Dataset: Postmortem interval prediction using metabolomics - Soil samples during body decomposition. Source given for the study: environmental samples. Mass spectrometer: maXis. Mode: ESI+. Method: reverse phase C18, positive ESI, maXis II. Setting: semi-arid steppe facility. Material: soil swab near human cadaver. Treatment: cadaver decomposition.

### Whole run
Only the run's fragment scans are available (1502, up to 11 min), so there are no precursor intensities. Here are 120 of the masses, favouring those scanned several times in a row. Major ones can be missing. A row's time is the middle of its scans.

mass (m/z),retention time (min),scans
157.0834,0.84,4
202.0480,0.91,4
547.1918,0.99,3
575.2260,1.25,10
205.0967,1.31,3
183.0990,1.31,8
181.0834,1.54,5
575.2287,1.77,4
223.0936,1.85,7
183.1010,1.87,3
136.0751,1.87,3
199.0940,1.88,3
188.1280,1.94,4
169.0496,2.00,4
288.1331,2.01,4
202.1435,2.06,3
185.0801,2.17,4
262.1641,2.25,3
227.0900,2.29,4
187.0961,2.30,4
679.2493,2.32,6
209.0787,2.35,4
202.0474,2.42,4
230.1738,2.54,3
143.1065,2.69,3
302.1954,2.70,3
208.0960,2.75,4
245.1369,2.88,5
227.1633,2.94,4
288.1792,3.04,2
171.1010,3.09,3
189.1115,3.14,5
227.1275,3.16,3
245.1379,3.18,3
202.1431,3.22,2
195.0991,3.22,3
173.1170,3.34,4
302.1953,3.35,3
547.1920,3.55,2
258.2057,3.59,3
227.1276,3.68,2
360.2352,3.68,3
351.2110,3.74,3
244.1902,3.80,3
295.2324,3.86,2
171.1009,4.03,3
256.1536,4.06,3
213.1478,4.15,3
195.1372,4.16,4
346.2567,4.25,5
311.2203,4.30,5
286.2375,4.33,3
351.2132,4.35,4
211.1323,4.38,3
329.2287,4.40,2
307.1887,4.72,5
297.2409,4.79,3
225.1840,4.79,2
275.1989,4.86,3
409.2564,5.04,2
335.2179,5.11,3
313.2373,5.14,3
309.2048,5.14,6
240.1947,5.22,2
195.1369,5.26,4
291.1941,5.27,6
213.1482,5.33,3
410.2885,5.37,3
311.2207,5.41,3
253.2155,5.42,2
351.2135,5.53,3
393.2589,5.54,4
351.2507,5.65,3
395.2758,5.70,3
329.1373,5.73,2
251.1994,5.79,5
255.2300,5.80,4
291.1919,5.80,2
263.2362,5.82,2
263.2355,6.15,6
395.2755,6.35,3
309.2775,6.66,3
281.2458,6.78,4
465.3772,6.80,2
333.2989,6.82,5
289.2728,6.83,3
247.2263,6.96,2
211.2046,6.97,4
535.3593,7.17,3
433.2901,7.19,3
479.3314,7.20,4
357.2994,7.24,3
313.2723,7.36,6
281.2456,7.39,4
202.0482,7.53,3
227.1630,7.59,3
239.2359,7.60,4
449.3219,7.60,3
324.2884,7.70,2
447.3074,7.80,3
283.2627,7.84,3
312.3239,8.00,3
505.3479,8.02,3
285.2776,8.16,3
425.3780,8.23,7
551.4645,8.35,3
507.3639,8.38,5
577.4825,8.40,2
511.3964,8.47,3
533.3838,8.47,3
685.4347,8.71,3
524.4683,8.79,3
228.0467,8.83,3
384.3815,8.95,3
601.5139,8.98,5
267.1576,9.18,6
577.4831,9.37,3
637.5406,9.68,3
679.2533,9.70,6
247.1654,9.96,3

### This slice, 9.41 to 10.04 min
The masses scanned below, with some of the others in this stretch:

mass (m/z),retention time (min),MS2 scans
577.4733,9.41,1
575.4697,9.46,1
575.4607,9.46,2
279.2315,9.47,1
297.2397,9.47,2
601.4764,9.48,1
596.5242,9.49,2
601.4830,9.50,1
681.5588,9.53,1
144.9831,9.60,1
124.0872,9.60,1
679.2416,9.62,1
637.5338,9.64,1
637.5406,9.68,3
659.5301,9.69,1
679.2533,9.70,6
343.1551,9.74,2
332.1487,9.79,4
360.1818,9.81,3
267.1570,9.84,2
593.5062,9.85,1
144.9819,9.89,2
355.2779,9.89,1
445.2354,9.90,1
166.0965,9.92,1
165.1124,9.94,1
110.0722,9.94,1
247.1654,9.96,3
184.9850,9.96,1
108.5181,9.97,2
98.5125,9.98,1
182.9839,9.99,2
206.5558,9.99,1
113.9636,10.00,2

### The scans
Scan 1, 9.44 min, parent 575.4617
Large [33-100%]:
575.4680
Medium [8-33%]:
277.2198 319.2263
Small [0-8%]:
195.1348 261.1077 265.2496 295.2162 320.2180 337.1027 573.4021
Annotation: Formula: undetermined. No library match.

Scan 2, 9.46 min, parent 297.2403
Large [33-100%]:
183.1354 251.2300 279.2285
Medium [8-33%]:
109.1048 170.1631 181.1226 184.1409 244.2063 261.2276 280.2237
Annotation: Tentative composition C18H33O3+. A better scan would help confirm this. Some main peaks are unassigned, so the spectrum may be mixed.

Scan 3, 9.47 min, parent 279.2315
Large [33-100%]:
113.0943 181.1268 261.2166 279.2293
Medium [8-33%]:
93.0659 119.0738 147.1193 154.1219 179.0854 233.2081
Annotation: Tentative composition C18H31O2+. Another ion of the same compound would help confirm this. Some main peaks are unassigned, so the spectrum may be mixed.

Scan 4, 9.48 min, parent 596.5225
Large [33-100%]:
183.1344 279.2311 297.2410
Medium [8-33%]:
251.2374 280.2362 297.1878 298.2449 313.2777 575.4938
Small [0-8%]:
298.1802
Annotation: Tentative composition C36H70NO5+.
Assigned peaks: 297.2410 = C18H33O3+; 279.2311 = C18H31O2+; 251.2374 = C17H31O+

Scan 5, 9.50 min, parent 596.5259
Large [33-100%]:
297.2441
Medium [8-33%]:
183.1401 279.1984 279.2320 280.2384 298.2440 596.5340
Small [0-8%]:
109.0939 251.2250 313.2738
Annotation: Tentative composition C36H70NO5+.
Assigned peaks: 313.2738 = C19H37O3+; 297.2441 = C18H33O3+; 279.2320 = C18H31O2+

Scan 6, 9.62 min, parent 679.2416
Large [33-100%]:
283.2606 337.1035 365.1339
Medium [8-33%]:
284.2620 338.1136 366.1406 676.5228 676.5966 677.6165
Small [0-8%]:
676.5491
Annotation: Tentative composition C35H35N8O5S+.
Candidates for C35H34N8O5S [M+H]+, with the chance of each: [C-]#[N+]C(=Cc1cc2c(s1)-c1ccc(N(C)CCOC(=O)NCc3ccc(COc4nc(N)nc5nc[nH]c45)cc3)cc1C2(C)C)C(=O)OC 0.29; COC(=O)C(C#N)=Cc1cc2c(s1)-c1ccc(N(C)CCOC(=O)NCc3ccc(COc4nc(N)nc5nc[nH]c45)cc3)cc1C2(C)C 0.10; none of these 0.61

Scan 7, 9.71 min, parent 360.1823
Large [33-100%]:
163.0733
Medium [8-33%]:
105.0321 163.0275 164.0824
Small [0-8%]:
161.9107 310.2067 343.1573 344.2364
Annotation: [M+NH4]+ of C20H22O5; best candidate, uncertain: Di(propylene glycol) dibenzoate, CC(COCC(C)OC(=O)c1ccccc1)OC(=O)c1ccccc1. Class: Benzene and substituted derivatives.
Assigned peaks: 343.1573 = C20H23O5+ (NH3 lost); 163.0733 = C10H11O2+; 105.0321 = C7H5O+
Candidates for C20H22O5 [M+NH4]+, with the chance of each: Di(propylene glycol) dibenzoate, CC(COCC(C)OC(=O)c1ccccc1)OC(=O)c1ccccc1 0.61; 2-(2-benzoyloxypropoxy)propyl benzoate, CC(COC(=O)c1ccccc1)OCC(C)OC(=O)c1ccccc1 0.14; 2-(1-benzoyloxypropan-2-yloxy)propyl benzoate, CC(COC(=O)c1ccccc1)OC(C)COC(=O)c1ccccc1 0.06; 3-(3-benzoyloxypropoxy)propyl benzoate, O=C(OCCCOCCCOC(=O)c1ccccc1)c1ccccc1 0.04; none of these 0.15

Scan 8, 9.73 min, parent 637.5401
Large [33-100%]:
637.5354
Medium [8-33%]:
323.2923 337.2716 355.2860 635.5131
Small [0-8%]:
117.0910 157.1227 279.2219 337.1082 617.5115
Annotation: Tentative composition C39H73O6+.

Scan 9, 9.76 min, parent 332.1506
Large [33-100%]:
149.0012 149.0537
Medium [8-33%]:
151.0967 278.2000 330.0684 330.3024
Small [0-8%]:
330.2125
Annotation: The ion is C18H22NO5+. A better scan would help confirm this. Some main peaks are unassigned, so the spectrum may be mixed.

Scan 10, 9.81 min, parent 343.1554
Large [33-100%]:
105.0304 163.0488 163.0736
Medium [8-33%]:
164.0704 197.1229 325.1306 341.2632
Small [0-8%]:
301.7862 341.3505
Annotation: The ion is C20H23O5+. A better scan would help confirm this. Some main peaks are unassigned, so the spectrum may be mixed.

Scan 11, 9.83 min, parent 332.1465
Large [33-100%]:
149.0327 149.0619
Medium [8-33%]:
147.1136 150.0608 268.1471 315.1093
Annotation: The ion is C18H22NO5+. A better scan would help confirm this. Some main peaks are unassigned, so the spectrum may be mixed.

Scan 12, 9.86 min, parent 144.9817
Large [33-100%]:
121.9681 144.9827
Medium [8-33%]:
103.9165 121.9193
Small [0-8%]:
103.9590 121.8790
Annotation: The ion is C5H2N2NaS+. A better scan would help confirm this. Some main peaks are unassigned, so the spectrum may be mixed.

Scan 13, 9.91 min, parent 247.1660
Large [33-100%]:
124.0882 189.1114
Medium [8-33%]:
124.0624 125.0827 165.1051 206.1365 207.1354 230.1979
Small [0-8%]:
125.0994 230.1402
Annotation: Possibly a dimer of the ion at 124.0882. Tentative formulas, best first: C11H23N2O4+ 0.60. Under C11H23N2O4+: fragment formulas: 230.1402 C11H20NO4+, 207.1354 C8H19N2O4+, 206.1365 C9H20NO4+, 189.1114 C9H17O4+. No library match.

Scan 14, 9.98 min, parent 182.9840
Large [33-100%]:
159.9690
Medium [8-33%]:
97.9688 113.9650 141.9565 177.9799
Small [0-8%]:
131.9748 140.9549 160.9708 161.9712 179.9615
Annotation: Reads as inorganic or metal-containing ion.

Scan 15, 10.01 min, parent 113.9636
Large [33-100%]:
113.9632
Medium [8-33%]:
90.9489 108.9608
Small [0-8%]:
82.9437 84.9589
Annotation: Likely iron adduct ion: FeC2H4NO+. A better scan would help confirm this.

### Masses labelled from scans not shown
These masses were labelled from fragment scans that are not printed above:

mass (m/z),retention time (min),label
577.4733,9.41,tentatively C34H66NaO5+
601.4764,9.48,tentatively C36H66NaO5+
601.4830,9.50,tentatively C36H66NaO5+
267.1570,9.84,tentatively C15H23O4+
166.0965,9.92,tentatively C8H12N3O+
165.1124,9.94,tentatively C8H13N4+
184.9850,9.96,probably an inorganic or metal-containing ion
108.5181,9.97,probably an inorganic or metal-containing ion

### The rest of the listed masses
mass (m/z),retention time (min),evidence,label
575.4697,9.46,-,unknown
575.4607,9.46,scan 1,unknown
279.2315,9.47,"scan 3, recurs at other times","tentatively C18H31O2+ (the spectrum may be mixed) (perhaps background, or a peak's tail)"
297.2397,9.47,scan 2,tentatively C18H33O3+ (the spectrum may be mixed)
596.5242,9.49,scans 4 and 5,tentatively C36H70NO5+
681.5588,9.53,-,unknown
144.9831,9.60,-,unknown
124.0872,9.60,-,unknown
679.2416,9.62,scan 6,tentatively C35H35N8O5S+
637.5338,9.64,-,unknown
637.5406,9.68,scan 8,tentatively C39H73O6+
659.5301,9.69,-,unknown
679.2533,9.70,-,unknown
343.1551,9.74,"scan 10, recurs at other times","probably C20H23O5+ (the spectrum may be mixed) (perhaps background, or a peak's tail)"
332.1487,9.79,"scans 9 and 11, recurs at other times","probably C18H22NO5+ (the spectrum may be mixed) (perhaps background, or a peak's tail)"
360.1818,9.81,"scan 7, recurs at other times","tentatively Di(propylene glycol) dibenzoate, C20H22O5 [M+NH4]+, usually a lab contaminant (perhaps background, or a peak's tail)"
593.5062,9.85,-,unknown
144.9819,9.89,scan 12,probably C5H2N2NaS+ (the spectrum may be mixed)
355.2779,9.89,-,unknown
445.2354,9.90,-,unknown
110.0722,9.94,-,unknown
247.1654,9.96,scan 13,unknown
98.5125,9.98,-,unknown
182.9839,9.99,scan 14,probably an inorganic or metal-containing ion
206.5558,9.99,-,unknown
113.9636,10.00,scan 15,probably an iron adduct ion